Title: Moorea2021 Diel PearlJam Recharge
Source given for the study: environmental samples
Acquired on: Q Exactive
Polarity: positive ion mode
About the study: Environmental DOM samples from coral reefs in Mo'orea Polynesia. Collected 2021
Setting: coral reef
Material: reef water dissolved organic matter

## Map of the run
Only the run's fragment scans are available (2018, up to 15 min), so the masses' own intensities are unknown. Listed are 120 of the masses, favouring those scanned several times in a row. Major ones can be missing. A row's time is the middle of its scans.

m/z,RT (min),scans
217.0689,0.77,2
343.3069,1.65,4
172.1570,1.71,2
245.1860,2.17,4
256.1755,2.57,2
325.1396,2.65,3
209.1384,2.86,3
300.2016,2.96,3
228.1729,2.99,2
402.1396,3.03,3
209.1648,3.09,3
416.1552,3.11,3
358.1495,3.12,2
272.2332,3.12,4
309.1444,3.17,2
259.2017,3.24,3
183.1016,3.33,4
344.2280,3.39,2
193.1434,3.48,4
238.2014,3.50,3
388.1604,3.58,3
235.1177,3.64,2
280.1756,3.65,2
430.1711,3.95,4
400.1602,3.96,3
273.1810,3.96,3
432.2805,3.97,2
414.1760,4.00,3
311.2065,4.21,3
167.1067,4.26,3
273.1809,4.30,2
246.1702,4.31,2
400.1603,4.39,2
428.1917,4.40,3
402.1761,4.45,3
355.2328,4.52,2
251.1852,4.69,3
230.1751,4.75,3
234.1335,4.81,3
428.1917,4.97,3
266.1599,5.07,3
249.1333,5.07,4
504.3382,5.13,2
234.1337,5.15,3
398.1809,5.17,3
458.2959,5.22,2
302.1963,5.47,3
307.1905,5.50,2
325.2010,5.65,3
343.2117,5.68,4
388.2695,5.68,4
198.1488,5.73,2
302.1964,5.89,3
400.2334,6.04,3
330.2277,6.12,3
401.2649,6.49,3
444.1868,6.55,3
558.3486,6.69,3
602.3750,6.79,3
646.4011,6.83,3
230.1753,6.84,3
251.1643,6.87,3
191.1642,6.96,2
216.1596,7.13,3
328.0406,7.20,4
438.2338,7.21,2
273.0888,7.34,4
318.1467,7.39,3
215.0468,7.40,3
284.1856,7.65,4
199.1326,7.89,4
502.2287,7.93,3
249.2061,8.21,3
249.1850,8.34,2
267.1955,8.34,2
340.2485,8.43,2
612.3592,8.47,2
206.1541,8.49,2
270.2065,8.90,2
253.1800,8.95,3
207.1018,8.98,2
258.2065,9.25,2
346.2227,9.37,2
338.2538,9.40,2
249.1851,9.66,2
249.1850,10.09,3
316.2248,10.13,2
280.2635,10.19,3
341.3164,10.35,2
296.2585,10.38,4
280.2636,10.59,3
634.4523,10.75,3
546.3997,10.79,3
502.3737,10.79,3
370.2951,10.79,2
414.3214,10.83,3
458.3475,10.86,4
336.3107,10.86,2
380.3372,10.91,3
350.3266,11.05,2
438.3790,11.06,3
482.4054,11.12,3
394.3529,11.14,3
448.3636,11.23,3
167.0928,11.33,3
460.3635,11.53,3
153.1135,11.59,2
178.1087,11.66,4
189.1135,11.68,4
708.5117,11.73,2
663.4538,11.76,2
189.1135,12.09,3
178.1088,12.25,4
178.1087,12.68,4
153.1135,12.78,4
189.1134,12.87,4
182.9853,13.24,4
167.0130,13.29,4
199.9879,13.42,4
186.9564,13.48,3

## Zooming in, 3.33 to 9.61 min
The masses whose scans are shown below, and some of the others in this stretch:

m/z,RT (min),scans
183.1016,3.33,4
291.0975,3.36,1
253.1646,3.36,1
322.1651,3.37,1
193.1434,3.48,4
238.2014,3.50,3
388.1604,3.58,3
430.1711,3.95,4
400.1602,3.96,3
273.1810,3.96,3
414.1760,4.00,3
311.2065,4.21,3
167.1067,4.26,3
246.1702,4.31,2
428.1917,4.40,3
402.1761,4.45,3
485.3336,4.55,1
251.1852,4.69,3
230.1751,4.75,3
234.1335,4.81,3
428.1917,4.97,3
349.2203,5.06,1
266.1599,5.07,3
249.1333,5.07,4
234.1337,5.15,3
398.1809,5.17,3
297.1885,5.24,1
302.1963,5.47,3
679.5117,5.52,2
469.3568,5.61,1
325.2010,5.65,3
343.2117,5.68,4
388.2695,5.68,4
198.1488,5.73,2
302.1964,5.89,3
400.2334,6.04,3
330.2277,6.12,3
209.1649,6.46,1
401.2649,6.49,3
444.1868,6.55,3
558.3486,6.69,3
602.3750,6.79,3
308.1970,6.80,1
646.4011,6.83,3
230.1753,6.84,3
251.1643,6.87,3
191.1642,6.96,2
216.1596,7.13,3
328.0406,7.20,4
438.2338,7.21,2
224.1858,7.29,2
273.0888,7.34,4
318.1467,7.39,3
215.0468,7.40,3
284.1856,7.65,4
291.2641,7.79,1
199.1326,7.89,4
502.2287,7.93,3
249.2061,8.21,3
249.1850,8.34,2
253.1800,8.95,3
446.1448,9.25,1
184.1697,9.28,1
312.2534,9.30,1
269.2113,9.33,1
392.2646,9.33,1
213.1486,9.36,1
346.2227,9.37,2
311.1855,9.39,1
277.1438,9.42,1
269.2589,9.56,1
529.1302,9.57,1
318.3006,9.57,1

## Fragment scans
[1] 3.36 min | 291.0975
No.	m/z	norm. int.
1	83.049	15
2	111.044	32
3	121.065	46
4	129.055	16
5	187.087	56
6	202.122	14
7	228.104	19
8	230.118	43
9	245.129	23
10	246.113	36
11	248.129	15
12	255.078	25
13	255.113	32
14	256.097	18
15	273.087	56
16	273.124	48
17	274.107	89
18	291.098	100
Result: Mass differences fit H2O to 273.087, 2 H2O to 255.078. C14H15N2O5+; most likely C14H14N2O5 as [M+H]+. No structure assigned.

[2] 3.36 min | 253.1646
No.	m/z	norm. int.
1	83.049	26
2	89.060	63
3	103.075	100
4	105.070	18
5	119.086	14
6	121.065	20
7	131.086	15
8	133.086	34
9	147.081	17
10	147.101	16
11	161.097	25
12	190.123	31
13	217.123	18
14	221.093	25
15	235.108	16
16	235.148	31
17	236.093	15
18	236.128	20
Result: Tentatively 2,5,8,11,14-Pentaoxahexadecan-16-ol, COCCOCCOCCOCCOCCO or a related isomer (C11H24O6, [M+H]+). Likely class: Organooxygen compounds.
Candidates for C11H24O6 [M+H]+, with the chance of each:
- 2,5,8,11,14-Pentaoxahexadecan-16-ol, COCCOCCOCCOCCOCCO, p=0.20
- other, p=0.80

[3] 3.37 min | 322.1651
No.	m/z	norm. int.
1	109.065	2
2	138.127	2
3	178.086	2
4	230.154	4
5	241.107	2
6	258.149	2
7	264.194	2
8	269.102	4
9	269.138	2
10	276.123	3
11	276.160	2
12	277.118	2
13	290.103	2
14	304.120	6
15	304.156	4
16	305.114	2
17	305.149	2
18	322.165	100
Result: Mass differences fit CH2O2 to 276.160, C2H6O to 276.123, CH2O2 + H2O to 258.149. C17H24NO5+; most likely C17H23NO5 as [M+H]+. No structure assigned. This scan alone may not settle the call.

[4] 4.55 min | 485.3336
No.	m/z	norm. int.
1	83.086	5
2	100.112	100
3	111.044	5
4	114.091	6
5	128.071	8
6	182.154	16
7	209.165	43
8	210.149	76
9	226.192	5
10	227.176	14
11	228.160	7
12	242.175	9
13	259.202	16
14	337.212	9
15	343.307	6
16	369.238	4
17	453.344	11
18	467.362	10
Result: C24H45N4O6+; most likely C24H44N4O6 as [M+H]+. No structure assigned.

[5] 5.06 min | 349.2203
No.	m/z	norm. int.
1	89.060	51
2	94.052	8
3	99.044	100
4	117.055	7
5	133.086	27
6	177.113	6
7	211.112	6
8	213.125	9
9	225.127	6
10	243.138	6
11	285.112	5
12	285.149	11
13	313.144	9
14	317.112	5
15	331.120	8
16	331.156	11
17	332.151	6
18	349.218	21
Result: Low-mass fragments fit 133.086 C6H13O3+, 117.055 C5H9O3+, 99.044 C5H7O2+, 89.060 C4H9O2+. Often a marker: 133.086 (polyethylene glycol unit), 89.060 (polyethylene glycol unit); isomers are possible. No formula scored well. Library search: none.

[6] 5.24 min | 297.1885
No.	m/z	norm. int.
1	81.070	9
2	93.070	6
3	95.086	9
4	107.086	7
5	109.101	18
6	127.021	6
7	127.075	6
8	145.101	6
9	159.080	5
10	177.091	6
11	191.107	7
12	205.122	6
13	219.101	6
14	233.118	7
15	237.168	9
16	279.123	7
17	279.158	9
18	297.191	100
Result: Mass differences fit C2H4O2 to 237.168. Low-mass fragments fit 109.101 C8H13+, 107.086 C8H11+, 95.086 C7H11+, 93.070 C7H9+, 81.070 C6H9+. Tentative formulas, best first: C17H29O2S+, score 0.56. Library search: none.

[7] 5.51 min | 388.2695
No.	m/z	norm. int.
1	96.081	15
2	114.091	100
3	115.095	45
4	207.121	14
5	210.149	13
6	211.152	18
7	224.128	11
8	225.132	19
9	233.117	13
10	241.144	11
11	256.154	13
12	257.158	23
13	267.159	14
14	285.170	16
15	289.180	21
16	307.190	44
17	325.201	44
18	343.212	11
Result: Mass differences fit C2H7N to 343.212. Ion formula probably C20H38NO6+.

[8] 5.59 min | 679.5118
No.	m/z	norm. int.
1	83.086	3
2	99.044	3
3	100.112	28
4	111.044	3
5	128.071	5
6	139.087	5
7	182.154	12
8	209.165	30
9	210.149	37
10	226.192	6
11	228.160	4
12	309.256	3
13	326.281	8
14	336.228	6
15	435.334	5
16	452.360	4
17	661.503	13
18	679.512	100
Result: Mass differences fit H2O to 661.503. Tentatively O=C1CCCCC(=O)NCCCCCCNC(=O)CCCCC(=O)NCCCCCCNC(=O)CCCCC(=O)NCCCCCCN1 or a related isomer (C36H66N6O6, [M+H]+). Likely class: Lactams.
Candidates for C36H66N6O6 [M+H]+, with the chance of each:
- O=C1CCCCC(=O)NCCCCCCNC(=O)CCCCC(=O)NCCCCCCNC(=O)CCCCC(=O)NCCCCCCN1, p=0.35
- other, p=0.65

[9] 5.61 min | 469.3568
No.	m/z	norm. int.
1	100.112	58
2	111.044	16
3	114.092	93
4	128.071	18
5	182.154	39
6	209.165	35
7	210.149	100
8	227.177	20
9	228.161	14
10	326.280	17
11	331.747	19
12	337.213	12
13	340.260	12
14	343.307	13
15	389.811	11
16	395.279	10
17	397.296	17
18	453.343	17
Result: Low-mass fragments fit 128.071 C6H10NO2+, 114.092 C6H12NO+, 111.044 C6H7O2+, 100.112 C6H14N+. No formula scored well. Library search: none.

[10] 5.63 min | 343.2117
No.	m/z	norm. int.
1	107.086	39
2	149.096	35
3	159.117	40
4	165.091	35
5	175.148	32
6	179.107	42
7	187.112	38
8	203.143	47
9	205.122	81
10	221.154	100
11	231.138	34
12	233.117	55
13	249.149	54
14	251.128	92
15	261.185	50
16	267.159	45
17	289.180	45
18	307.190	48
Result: Mass differences fit 2 H2O to 307.190, 3 H2O to 289.180. Ion formula probably C18H31O6+.

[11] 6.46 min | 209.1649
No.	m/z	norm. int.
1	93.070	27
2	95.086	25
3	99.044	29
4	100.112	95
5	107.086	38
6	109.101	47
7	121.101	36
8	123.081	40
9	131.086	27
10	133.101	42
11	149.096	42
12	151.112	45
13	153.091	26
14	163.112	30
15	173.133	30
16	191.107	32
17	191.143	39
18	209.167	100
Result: Low-mass fragments fit 151.112 C10H15O+, 149.096 C10H13O+, 133.101 C10H13+, 109.101 C8H13+, 100.112 C6H14N+. Tentative formulas, best first: C12H21N2O+, score 0.39. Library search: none.

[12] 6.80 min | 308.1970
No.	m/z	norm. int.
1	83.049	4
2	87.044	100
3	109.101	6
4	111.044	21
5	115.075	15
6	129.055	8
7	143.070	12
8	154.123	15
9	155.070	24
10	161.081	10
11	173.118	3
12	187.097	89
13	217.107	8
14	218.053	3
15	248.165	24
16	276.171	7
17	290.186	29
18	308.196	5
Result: Mass differences fit H2O to 290.186. C16H26N3O3+; most likely C16H25N3O3 as [M+H]+. No structure assigned.

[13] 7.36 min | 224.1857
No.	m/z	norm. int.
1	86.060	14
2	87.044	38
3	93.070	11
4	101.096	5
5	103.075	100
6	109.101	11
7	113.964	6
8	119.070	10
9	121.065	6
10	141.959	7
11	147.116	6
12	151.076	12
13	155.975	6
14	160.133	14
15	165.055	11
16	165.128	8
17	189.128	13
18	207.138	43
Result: Ion formula probably C10H26NO4+.
Candidates for C10H22O4 [M+NH4]+, with the chance of each:
- 1-[2-(2,2-dimethoxyethoxy)ethoxy]butane, CCCCOCCOCC(OC)OC, p=0.18
- other, p=0.82

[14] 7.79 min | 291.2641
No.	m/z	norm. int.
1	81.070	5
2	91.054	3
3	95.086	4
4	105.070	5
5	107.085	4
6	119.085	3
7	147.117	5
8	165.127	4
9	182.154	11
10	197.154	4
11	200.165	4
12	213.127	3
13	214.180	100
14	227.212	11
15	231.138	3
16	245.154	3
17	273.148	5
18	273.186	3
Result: Low-mass fragments fit 81.070 C6H9+. Tentative formulas, best first: C15H35N2O3+, score 0.19. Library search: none.

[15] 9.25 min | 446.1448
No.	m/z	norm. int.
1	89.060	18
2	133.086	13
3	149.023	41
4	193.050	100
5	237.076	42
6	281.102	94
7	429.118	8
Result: C22H24NO9+; most likely C22H20O9 as [M+NH4]+. No structure assigned. Likely class: Carboxylic acids and derivatives.
Candidates for C22H20O9 [M+NH4]+, with the chance of each:
- O=C1OCCOCCOC(=O)c2ccccc2C(=O)OCCOC(=O)c2ccccc21, p=0.46
- O=C1OCCOCCOC(=O)c2ccc(cc2)C(=O)OCCOC(=O)c2ccc1cc2, p=0.20
- other, p=0.34

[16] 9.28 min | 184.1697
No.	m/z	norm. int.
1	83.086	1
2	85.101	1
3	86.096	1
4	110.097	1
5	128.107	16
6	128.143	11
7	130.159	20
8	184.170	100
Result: C11H22NO+; most likely C11H21NO as [M+H]+. No structure assigned.
Candidates for C11H21NO [M+H]+, with the chance of each:
- N,N-dibutylprop-2-enamide, C=CC(=O)N(CCCC)CCCC, p=0.14
- other, p=0.86

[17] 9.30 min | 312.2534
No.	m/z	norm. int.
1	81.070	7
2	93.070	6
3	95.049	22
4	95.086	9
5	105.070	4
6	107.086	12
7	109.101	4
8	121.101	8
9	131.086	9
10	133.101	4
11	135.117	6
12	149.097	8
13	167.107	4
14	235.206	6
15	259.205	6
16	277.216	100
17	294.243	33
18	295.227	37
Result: Composition C18H34NO3+; not identified further.

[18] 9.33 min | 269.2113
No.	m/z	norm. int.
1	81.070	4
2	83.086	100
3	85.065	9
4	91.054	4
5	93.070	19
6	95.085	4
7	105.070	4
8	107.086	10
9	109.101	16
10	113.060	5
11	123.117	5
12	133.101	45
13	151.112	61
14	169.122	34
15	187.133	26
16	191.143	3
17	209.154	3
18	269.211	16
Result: Composition C16H29O3+; not identified further.

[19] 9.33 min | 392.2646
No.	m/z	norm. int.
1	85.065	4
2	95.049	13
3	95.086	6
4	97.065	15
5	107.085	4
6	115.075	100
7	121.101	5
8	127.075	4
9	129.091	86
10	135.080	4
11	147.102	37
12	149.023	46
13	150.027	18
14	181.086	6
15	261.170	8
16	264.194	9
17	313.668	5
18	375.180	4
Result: C19H38NO7+; most likely C19H34O7 as [M+NH4]+. No structure assigned.

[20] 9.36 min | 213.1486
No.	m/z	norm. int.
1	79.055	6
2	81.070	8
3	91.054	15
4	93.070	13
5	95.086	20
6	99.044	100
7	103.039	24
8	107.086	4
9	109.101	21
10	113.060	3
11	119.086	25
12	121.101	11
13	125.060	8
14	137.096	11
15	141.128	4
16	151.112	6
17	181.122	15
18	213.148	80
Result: Composition C12H21O3+; not identified further.

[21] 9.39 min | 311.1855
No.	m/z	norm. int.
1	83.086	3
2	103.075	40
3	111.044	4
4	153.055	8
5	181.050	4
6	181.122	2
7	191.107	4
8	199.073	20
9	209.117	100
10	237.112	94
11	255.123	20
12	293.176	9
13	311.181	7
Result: Ion formula probably C17H27O5+.

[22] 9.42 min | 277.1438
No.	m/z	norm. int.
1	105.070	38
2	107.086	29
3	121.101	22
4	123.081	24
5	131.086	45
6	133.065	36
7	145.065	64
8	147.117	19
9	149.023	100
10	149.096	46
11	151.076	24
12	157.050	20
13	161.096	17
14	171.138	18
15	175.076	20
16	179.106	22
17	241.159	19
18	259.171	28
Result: Composition C16H21O4+; not identified further.

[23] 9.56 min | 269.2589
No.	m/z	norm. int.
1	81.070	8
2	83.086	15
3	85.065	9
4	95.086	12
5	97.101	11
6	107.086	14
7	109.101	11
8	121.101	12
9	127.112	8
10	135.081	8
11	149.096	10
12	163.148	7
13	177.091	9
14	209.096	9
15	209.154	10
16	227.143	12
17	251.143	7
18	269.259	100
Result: Low-mass fragments fit 109.101 C8H13+, 97.101 C7H13+, 95.086 C7H11+, 85.065 C5H9O+, 83.086 C6H11+. Tentative formulas, best first: C16H33N2O+, score 0.17. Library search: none.

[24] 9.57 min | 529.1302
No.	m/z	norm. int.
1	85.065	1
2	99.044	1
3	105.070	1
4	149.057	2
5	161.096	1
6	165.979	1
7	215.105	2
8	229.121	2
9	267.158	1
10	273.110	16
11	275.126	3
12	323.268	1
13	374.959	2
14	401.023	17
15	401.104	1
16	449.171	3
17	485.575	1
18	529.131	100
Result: Low-mass fragments fit 105.070 C8H9+, 99.044 C5H7O2+, 85.065 C5H9O+. No formula scored well. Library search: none.

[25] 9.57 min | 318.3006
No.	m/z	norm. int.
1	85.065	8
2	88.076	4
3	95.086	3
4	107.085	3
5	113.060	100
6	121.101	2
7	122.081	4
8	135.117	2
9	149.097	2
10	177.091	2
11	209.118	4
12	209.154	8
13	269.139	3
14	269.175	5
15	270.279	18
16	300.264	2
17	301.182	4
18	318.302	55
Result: Ion formula probably C18H40NO3+.

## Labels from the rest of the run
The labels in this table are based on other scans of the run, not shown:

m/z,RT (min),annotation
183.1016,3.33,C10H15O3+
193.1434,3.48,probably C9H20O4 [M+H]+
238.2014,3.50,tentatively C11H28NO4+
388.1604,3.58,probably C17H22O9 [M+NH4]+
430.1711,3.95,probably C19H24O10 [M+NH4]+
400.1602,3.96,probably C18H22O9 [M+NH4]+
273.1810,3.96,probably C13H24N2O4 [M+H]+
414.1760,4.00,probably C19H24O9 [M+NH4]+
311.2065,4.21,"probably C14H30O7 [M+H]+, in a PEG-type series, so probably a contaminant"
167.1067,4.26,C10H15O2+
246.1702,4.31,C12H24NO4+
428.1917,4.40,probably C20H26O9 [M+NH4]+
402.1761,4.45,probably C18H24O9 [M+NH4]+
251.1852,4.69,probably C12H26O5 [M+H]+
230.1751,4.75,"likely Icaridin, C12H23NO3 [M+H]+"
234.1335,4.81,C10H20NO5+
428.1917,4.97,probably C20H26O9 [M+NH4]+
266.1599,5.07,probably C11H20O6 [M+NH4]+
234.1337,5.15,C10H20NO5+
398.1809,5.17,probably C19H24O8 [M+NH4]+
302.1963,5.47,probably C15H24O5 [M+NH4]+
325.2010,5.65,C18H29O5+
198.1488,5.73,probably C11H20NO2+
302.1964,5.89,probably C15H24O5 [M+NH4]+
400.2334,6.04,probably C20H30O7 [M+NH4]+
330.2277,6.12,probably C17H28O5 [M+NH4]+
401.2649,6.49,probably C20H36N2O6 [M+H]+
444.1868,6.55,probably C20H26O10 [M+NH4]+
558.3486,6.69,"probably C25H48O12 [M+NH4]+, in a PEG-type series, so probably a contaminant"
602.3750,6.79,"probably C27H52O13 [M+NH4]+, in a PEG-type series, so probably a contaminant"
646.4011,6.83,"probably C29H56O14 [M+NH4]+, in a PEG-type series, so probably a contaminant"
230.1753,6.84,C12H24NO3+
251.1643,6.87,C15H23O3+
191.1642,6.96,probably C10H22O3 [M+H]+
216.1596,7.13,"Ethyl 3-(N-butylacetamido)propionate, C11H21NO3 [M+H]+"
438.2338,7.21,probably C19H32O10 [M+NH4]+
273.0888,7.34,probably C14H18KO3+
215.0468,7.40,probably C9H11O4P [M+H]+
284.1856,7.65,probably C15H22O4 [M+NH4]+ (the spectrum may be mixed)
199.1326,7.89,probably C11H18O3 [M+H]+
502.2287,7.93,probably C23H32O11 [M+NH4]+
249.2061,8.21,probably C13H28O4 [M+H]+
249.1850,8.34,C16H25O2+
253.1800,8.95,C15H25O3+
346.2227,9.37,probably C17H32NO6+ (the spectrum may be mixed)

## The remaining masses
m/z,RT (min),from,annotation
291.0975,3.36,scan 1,probably C14H14N2O5 [M+H]+
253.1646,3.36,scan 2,"tentatively 2,5,8,11,14-Pentaoxahexadecan-16-ol or an isomer, C11H24O6 [M+H]+, usually a lab contaminant"
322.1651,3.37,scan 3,probably C17H23NO5 [M+H]+
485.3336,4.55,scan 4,probably C24H44N4O6 [M+H]+
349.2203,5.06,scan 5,unknown
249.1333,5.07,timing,probably [M+H]+ of the molecule that gives 266.1599 (C11H20O6)
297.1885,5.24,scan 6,unknown
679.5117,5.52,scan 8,"tentatively O=C1CCCCC(=O)NCCCCCCNC(=O)CCCCC(=O)NCCCCCCNC(=O)CCCCC(=O)NCCCCCCN1 or an isomer, C36H66N6O6 [M+H]+, usually a lab contaminant"
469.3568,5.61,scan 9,unknown
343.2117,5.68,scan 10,tentatively C18H31O6+
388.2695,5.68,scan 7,tentatively C20H38NO6+
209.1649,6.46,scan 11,unknown
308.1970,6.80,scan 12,probably C16H25N3O3 [M+H]+
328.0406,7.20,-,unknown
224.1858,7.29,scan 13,tentatively C10H26NO4+
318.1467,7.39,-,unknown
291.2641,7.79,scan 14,unknown
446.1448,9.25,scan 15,probably C22H20O9 [M+NH4]+
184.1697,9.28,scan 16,probably C11H21NO [M+H]+
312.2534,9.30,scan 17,C18H34NO3+
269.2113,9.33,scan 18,C16H29O3+
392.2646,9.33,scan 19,probably C19H34O7 [M+NH4]+
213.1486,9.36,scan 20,C12H21O3+
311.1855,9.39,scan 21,tentatively C17H27O5+
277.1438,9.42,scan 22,C16H21O4+
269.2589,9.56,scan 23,unknown
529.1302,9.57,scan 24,unknown
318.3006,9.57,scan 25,tentatively C18H40NO3+

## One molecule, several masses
- At 5.07 min, 2 masses probably come from one molecule, C11H20O6: 266.1599 [M+NH4]+ and 249.1333 [M+H]+.